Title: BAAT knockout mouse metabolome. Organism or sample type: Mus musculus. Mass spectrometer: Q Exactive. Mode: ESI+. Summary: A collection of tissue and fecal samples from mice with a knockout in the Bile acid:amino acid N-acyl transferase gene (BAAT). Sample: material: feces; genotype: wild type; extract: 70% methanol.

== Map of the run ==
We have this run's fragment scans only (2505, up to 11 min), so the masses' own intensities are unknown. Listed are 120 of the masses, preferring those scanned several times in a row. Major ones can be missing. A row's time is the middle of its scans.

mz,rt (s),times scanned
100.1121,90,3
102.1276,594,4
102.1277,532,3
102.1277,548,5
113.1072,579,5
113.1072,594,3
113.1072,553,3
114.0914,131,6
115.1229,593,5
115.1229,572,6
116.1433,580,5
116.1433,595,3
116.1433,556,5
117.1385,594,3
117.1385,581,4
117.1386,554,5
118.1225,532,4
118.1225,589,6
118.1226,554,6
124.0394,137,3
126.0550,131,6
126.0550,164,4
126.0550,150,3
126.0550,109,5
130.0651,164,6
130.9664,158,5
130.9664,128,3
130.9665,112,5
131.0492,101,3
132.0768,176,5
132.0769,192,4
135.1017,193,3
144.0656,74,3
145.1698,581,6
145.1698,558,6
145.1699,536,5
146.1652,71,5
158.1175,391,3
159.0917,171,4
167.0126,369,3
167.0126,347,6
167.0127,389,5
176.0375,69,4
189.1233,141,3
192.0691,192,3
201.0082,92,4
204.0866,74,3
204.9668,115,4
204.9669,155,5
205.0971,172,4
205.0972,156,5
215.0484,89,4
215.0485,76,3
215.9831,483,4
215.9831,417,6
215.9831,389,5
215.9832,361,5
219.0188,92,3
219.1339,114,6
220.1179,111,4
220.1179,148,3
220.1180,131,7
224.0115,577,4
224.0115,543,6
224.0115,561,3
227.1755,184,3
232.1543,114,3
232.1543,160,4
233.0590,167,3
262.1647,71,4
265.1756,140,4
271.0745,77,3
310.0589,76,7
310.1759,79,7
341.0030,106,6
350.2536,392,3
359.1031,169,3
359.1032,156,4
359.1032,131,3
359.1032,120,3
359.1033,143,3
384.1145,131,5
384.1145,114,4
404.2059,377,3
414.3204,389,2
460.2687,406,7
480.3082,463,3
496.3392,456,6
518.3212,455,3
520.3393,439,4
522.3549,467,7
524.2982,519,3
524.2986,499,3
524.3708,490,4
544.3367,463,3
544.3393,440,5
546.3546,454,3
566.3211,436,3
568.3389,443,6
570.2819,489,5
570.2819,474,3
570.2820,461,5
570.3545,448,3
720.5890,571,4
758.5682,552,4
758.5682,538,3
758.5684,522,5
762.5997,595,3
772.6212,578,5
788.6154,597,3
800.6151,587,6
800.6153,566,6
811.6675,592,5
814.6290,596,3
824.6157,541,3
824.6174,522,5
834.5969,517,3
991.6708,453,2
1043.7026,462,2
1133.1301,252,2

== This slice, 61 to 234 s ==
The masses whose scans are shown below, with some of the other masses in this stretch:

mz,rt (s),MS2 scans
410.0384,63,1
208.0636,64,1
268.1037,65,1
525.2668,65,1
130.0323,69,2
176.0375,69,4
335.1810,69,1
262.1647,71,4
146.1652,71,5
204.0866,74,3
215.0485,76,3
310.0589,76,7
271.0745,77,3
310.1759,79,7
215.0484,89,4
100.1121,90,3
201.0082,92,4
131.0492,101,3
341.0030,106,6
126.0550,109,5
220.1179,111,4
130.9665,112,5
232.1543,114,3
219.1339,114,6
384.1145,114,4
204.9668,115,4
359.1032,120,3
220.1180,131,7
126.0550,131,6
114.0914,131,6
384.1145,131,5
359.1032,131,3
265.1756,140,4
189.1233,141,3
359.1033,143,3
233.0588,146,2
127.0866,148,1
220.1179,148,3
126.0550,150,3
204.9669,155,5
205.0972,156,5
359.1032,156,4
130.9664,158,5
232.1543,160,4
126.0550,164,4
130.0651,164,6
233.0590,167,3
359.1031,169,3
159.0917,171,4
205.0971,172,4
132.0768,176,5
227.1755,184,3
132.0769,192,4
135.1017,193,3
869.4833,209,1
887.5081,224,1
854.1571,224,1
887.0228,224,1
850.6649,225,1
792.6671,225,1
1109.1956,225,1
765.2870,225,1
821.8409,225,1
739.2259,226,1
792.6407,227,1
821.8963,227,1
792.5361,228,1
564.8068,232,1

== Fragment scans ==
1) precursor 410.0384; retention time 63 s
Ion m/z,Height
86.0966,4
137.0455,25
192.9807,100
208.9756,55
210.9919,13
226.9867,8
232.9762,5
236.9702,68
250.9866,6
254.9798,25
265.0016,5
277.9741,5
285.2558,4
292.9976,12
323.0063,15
Likely inorganic or metal-containing ion. Estimated probability 0.65.

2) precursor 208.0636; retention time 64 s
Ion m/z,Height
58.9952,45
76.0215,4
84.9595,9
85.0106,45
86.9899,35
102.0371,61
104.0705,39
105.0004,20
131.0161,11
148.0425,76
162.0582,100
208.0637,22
Likely formula C7H13NO4S ([M+H]+, ion C7H14NO4S+). Estimated probability 0.99. Class: Carboxylic acids and derivatives.
Candidates for C7H13NO4S [M+H]+, with the chance of each: CC(CC(=O)O)NC(CS)C(=O)O (in silico): 21%; COC(=O)C(C)NC(CS)C(=O)O (in silico): 3%; not listed: 76%
Peak assignments: m/z 208.0637 precursor; m/z 162.0582 C6H12NO2S+ (loss of CH2O2); m/z 148.0425 C5H10NO2S+ (loss of C2H4O2); m/z 131.0161 C5H7O2S+ (loss of C2H7NO2); m/z 105.0004 C3H5O2S+; m/z 104.0705 C4H10NO2+; m/z 102.0371 C4H8NS+; m/z 86.9899 C3H3OS+; m/z 85.0106 C4H5S+; m/z 76.0215 C2H6NS+; m/z 58.9952 C2H3S+

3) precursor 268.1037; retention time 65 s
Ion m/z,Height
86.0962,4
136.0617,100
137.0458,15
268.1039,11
Likely formula C10H13N5O4 ([M+H]+, ion C10H14N5O4+). Estimated probability 0.98. Class: Purine nucleosides.
Candidates for C10H13N5O4 [M+H]+, with the chance of each: Adenosine, Nc1ncnc2c1ncn2C1OC(CO)C(O)C1O: 28%; not listed: 72%
Peak assignments: m/z 268.1039 precursor; m/z 137.0458 C5H5N4O+; m/z 136.0617 C5H6N5+

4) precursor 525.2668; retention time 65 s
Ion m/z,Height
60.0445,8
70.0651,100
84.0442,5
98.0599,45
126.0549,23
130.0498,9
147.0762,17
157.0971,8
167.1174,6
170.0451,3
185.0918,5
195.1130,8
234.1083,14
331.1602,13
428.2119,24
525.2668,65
Likely formula C23H36N6O8 ([M+H]+, ion C23H37N6O8+). Estimated probability 1.00. Class: Polypeptides.
Candidates for C23H36N6O8 [M+H]+, with the chance of each: NC(=O)CCC(NC(=O)C(CO)NC(=O)C1CCCN1C(=O)C1CCCN1C(=O)C1CCCN1)C(=O)O (in silico): 22%; not listed: 78%
Peak assignments: m/z 525.2668 precursor; m/z 331.1602 C13H23N4O6+; m/z 234.1083 C8H16N3O5+; m/z 195.1130 C10H15N2O2+; m/z 185.0918 C8H13N2O3+; m/z 167.1174 C9H15N2O+; m/z 157.0971 C7H13N2O2+; m/z 147.0762 C5H11N2O3+; m/z 130.0498 C5H8NO3+; m/z 126.0549 C6H8NO2+; m/z 98.0599 C5H8NO+; m/z 84.0442 C4H6NO+; m/z 70.0651 C4H8N+; m/z 60.0445 C2H6NO+

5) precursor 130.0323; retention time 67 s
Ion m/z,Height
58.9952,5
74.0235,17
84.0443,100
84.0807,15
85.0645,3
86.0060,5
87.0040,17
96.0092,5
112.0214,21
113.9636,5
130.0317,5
Composition C5H8NOS+; not identified further. Possibly formed in the source. Estimated probability 0.98.
Peak assignments: m/z 130.0317 precursor; m/z 112.0214 C5H6NS+ (loss of H2O); m/z 86.0060 C3H4NS+ (loss of C2H4O); m/z 84.0443 C4H6NO+ (loss of CH2S); m/z 58.9952 C2H3S+ (loss of C3H5NO)

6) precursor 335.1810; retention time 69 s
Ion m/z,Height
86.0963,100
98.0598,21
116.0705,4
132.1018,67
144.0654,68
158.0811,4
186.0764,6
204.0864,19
Composition C14H27N2O7+; not identified further. Another ion of the same compound would help confirm this. Estimated probability 0.91.
Peak assignments: m/z 204.0864 C8H14NO5+; m/z 186.0764 C8H12NO4+; m/z 158.0811 C7H12NO3+; m/z 144.0654 C6H10NO3+; m/z 132.1018 C6H14NO2+; m/z 116.0705 C5H10NO2+; m/z 98.0598 C5H8NO+; m/z 86.0963 C5H12N+

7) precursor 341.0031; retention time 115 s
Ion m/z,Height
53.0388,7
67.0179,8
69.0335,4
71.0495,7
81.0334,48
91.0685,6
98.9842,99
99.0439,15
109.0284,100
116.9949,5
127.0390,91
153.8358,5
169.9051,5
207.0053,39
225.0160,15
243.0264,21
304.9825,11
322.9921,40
Likely formula C6H14O12P2 ([M+H]+, ion C6H15O12P2+). Estimated probability 1.00. Class: Organooxygen compounds.
Candidates for C6H14O12P2 [M+H]+, with the chance of each: 1,6-di-O-phosphono-fructose, O=C(COP(=O)(O)O)C(O)C(O)C(O)COP(=O)(O)O: 16%; Fosfructose, O=P(O)(O)OCC1OC(O)(COP(=O)(O)O)C(O)C1O: 14%; 1D-Myo-inositol 1,3-bisphosphate, O=P(O)(O)OC1C(O)C(O)C(O)C(OP(=O)(O)O)C1O: 9%; Glucose-1,6-diphosphate, O=P(O)(O)OCC1OC(OP(=O)(O)O)C(O)C(O)C1O: 7%; O=P(O)(O)OCC1OC(O)C(OP(=O)(O)O)C(O)C1O (in silico): 4%; not listed: 50%
Peak assignments: m/z 322.9921 C6H13O11P2+ (loss of H2O); m/z 304.9825 C6H11O10P2+ (loss of 2 H2O); m/z 243.0264 C6H12O8P+ (loss of H3PO4); m/z 127.0390 C6H7O3+; m/z 109.0284 C6H5O2+; m/z 99.0439 C5H7O2+; m/z 98.9842 H4O4P+; m/z 81.0334 C5H5O+; m/z 71.0495 C4H7O+; m/z 69.0335 C4H5O+; m/z 67.0179 C4H3O+; m/z 53.0388 C4H5+

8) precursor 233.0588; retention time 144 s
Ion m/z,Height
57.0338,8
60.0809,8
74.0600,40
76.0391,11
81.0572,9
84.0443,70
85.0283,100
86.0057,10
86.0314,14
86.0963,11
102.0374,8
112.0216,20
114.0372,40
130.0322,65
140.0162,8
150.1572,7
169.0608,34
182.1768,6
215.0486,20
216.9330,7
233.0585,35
Tentative composition C8H13N2O4S+. Estimated probability 0.78.
Peak assignments: m/z 233.0585 precursor; m/z 215.0486 C8H11N2O3S+ (loss of H2O); m/z 169.0608 C7H9N2O3+ (loss of CH4OS); m/z 140.0162 C6H6NOS+ (loss of C2H7NO3); m/z 130.0322 C5H8NOS+; m/z 114.0372 C5H8NS+; m/z 112.0216 C5H6NS+; m/z 102.0374 C4H8NS+; m/z 86.0963 C5H12N+; m/z 86.0057 C3H4NS+; m/z 85.0283 C4H5O2+; m/z 84.0443 C4H6NO+; m/z 76.0391 C2H6NO2+; m/z 74.0600 C3H8NO+; m/z 60.0809 C3H10N+; m/z 57.0338 C3H5O+

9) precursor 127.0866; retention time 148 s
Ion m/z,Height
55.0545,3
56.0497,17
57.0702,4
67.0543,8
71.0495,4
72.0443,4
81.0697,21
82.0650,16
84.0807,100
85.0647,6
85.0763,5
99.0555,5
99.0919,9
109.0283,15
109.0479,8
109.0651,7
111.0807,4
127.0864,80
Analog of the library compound (C=CC(=O)NC(=O)C1CCCCN1); mass difference -56.0262, -C3H4O. (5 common, 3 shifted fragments) Ion C6H11N2O+, neutral C6H10N2O. The formula is firmer than the structure.
Peak assignments: m/z 127.0864 precursor; m/z 99.0919 C5H11N2+ (loss of CO); m/z 99.0555 C4H7N2O+ (loss of C2H4); m/z 84.0807 C5H10N+ (loss of HNCO); m/z 82.0650 C5H8N+ (loss of CH3NO); m/z 72.0443 C3H6NO+ (loss of C3H5N); m/z 67.0543 C5H7+ (loss of CH4N2O); m/z 56.0497 C3H6N+ (loss of C3H5NO); m/z 55.0545 C4H7+ (loss of C2H4N2O)

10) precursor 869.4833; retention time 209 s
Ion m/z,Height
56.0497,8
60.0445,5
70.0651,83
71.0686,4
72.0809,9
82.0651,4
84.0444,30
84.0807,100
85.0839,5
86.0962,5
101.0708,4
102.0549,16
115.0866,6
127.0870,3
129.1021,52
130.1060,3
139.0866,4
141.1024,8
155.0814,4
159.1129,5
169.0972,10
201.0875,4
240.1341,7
Tentative composition C37H65N12O12+. Estimated probability 0.59.
Peak assignments: m/z 240.1341 C11H18N3O3+; m/z 169.0972 C8H13N2O2+; m/z 159.1129 C7H15N2O2+; m/z 141.1024 C7H13N2O+; m/z 139.0866 C7H11N2O+; m/z 129.1021 C6H13N2O+; m/z 115.0866 C5H11N2O+; m/z 102.0549 C4H8NO2+; m/z 86.0962 C5H12N+; m/z 84.0807 C5H10N+; m/z 84.0444 C4H6NO+; m/z 72.0809 C4H10N+; m/z 70.0651 C4H8N+; m/z 60.0445 C2H6NO+; m/z 56.0497 C3H6N+

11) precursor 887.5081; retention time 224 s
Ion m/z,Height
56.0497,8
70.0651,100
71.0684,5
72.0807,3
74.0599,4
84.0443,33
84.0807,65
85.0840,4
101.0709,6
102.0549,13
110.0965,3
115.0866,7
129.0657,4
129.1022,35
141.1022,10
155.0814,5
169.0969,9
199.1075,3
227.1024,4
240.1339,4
Likely formula C19H36N4O7 ([2M+Na]+, ion C38H72N8NaO14+). Another ion of the same compound would help confirm this. Estimated probability 0.73.
Peak assignments: m/z 240.1339 C11H18N3O3+; m/z 227.1024 C10H15N2O4+; m/z 169.0969 C8H13N2O2+; m/z 155.0814 C7H11N2O2+; m/z 141.1022 C7H13N2O+; m/z 129.1022 C6H13N2O+; m/z 115.0866 C5H11N2O+; m/z 102.0549 C4H8NO2+; m/z 101.0709 C4H9N2O+; m/z 84.0807 C5H10N+; m/z 84.0443 C4H6NO+; m/z 70.0651 C4H8N+; m/z 56.0497 C3H6N+

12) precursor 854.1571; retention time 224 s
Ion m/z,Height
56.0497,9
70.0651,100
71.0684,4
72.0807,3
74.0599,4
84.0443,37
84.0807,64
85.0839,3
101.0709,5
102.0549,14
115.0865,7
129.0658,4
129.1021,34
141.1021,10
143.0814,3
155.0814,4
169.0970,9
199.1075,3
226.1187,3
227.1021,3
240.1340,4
Tentative composition C25H43N7O18P3S+. Estimated probability 0.66.
Peak assignments: m/z 155.0814 C7H11N2O2+; m/z 141.1021 C7H13N2O+; m/z 129.1021 C6H13N2O+; m/z 115.0865 C5H11N2O+; m/z 102.0549 C4H8NO2+; m/z 101.0709 C4H9N2O+; m/z 84.0807 C5H10N+; m/z 84.0443 C4H6NO+; m/z 70.0651 C4H8N+; m/z 56.0497 C3H6N+

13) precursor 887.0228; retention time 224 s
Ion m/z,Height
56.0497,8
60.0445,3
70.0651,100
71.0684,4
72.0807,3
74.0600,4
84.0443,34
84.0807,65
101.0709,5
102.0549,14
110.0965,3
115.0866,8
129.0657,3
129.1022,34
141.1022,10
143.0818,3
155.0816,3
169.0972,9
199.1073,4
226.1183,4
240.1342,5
By mass alone: 169.0972 C8H13N2O2+, 141.1022 C7H13N2O+, 129.1022 C6H13N2O+, 115.0866 C5H11N2O+, 102.0549 C4H8NO2+, 84.0807 C5H10N+, 84.0443 C4H6NO+, 70.0651 C4H8N+, 56.0497 C3H6N+.

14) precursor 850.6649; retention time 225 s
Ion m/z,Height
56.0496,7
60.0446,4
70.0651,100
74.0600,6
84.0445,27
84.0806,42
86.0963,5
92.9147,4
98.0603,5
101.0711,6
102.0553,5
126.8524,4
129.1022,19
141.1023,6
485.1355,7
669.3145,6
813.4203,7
By mass alone: 141.1023 C7H13N2O+, 129.1022 C6H13N2O+, 102.0553 C4H8NO2+, 101.0711 C4H9N2O+, 98.0603 C5H8NO+, 86.0963 C5H12N+, 84.0806 C5H10N+, 84.0445 C4H6NO+, 74.0600 C3H8NO+, 70.0651 C4H8N+, 56.0496 C3H6N+.

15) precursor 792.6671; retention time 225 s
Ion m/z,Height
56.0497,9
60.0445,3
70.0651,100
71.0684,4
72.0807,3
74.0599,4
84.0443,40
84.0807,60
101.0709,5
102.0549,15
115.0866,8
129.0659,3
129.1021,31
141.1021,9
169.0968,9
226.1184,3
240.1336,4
By mass alone: 169.0968 C8H13N2O2+, 141.1021 C7H13N2O+, 129.1021 C6H13N2O+, 115.0866 C5H11N2O+, 102.0549 C4H8NO2+, 101.0709 C4H9N2O+, 84.0807 C5H10N+, 84.0443 C4H6NO+, 70.0651 C4H8N+, 56.0497 C3H6N+.

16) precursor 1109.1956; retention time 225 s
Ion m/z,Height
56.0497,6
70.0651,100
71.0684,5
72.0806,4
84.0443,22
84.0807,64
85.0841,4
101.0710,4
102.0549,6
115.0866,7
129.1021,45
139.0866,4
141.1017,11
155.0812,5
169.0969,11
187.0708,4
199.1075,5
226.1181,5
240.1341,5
By mass alone: 169.0969 C8H13N2O2+, 155.0812 C7H11N2O2+, 141.1017 C7H13N2O+, 129.1021 C6H13N2O+, 115.0866 C5H11N2O+, 102.0549 C4H8NO2+, 84.0807 C5H10N+, 84.0443 C4H6NO+, 70.0651 C4H8N+, 56.0497 C3H6N+.

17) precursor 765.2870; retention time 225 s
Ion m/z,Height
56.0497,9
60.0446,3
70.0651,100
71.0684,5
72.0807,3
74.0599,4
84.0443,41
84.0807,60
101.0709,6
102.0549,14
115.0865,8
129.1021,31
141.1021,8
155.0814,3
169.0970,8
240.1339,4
By mass alone: 169.0970 C8H13N2O2+, 141.1021 C7H13N2O+, 129.1021 C6H13N2O+, 115.0865 C5H11N2O+, 102.0549 C4H8NO2+, 101.0709 C4H9N2O+, 84.0807 C5H10N+, 84.0443 C4H6NO+, 70.0651 C4H8N+, 56.0497 C3H6N+.

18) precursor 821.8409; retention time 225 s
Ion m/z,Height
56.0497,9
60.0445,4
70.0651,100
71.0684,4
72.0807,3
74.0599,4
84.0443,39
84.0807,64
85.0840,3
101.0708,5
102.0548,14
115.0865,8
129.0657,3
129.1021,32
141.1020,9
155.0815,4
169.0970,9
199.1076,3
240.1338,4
By mass alone: 169.0970 C8H13N2O2+, 141.1020 C7H13N2O+, 129.1021 C6H13N2O+, 115.0865 C5H11N2O+, 102.0548 C4H8NO2+, 101.0708 C4H9N2O+, 84.0807 C5H10N+, 84.0443 C4H6NO+, 70.0651 C4H8N+, 56.0497 C3H6N+.

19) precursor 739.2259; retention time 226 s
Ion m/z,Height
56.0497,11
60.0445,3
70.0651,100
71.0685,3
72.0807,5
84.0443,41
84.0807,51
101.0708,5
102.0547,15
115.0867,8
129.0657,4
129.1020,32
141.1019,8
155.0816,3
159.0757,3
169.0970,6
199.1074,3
By mass alone: 169.0970 C8H13N2O2+, 141.1019 C7H13N2O+, 129.1020 C6H13N2O+, 115.0867 C5H11N2O+, 102.0547 C4H8NO2+, 84.0807 C5H10N+, 84.0443 C4H6NO+, 70.0651 C4H8N+, 56.0497 C3H6N+.

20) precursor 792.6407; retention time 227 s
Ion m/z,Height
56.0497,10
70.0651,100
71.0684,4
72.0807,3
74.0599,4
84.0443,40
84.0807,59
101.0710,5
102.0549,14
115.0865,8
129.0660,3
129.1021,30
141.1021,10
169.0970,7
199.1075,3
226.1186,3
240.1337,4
By mass alone: 169.0970 C8H13N2O2+, 141.1021 C7H13N2O+, 129.1021 C6H13N2O+, 115.0865 C5H11N2O+, 102.0549 C4H8NO2+, 101.0710 C4H9N2O+, 84.0807 C5H10N+, 84.0443 C4H6NO+, 70.0651 C4H8N+, 56.0497 C3H6N+.

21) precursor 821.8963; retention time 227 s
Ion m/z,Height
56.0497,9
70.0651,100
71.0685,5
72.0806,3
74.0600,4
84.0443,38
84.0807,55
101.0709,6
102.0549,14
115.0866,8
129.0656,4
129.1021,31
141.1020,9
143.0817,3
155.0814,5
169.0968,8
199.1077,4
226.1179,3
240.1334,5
By mass alone: 169.0968 C8H13N2O2+, 141.1020 C7H13N2O+, 129.1021 C6H13N2O+, 115.0866 C5H11N2O+, 102.0549 C4H8NO2+, 101.0709 C4H9N2O+, 84.0807 C5H10N+, 84.0443 C4H6NO+, 70.0651 C4H8N+, 56.0497 C3H6N+.

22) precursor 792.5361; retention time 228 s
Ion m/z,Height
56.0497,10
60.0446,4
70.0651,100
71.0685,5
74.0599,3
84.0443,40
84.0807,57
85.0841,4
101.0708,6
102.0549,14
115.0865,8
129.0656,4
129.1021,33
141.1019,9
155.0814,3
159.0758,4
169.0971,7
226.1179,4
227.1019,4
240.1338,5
By mass alone: 169.0971 C8H13N2O2+, 141.1019 C7H13N2O+, 129.1021 C6H13N2O+, 115.0865 C5H11N2O+, 102.0549 C4H8NO2+, 101.0708 C4H9N2O+, 84.0807 C5H10N+, 84.0443 C4H6NO+, 70.0651 C4H8N+, 56.0497 C3H6N+.

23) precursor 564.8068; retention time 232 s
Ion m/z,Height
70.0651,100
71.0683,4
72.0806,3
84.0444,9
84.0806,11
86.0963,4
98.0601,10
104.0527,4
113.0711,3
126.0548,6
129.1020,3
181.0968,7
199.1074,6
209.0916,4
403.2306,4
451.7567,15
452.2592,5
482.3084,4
By mass alone: 126.0548 C6H8NO2+, 98.0601 C5H8NO+, 84.0806 C5H10N+, 84.0444 C4H6NO+, 70.0651 C4H8N+.

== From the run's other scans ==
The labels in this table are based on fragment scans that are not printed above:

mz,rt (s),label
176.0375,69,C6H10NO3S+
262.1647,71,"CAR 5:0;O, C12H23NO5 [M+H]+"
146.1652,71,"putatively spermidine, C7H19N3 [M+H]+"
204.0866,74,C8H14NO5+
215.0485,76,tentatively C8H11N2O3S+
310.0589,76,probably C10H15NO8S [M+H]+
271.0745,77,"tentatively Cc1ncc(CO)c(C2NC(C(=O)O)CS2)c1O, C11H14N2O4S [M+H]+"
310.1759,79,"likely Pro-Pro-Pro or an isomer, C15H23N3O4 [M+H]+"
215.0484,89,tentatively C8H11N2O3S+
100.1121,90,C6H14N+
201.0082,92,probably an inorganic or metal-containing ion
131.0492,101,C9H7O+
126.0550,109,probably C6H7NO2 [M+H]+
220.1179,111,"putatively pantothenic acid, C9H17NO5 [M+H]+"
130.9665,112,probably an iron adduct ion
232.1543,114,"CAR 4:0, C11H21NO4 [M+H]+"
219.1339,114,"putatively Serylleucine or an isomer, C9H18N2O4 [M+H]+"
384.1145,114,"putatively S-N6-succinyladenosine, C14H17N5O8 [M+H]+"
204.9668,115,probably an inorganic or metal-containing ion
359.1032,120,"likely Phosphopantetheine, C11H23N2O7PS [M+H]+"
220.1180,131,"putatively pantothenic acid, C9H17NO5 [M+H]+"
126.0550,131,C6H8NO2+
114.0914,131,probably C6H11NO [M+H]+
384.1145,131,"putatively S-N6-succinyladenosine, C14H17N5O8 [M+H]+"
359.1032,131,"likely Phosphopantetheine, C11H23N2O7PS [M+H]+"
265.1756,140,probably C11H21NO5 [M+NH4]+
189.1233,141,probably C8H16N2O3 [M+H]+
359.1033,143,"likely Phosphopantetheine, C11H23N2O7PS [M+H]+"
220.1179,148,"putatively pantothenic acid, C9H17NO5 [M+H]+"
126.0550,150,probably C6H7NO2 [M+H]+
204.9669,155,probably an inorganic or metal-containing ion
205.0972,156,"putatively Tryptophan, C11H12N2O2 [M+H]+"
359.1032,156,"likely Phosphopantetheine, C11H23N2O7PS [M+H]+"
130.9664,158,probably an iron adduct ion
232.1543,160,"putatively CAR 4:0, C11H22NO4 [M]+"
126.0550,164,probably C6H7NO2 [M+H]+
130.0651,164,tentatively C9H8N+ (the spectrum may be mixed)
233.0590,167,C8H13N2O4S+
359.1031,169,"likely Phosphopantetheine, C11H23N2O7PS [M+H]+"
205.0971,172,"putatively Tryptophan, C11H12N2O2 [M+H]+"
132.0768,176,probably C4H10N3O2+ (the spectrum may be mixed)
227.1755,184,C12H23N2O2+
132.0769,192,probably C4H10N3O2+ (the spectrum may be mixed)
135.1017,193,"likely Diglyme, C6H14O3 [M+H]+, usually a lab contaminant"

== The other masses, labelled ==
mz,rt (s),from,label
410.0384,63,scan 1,probably an inorganic or metal-containing ion
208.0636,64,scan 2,probably C7H13NO4S [M+H]+
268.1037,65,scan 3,probably C10H13N5O4 [M+H]+
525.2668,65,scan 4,probably C23H36N6O8 [M+H]+
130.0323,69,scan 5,probably C5H8NOS+
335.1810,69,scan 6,probably C14H27N2O7+
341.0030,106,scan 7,probably C6H14O12P2 [M+H]+
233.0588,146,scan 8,tentatively C8H13N2O4S+
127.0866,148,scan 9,C6H11N2O+
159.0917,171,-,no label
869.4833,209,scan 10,tentatively C37H65N12O12+
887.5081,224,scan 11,probably C19H36N4O7 [2M+Na]+
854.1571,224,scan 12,tentatively C25H43N7O18P3S+
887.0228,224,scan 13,no label
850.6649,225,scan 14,no label
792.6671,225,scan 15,no label
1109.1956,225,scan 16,no label
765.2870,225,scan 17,no label
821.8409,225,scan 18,no label
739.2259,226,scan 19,no label
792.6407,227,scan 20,no label
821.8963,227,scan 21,no label
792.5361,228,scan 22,no label
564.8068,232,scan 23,no label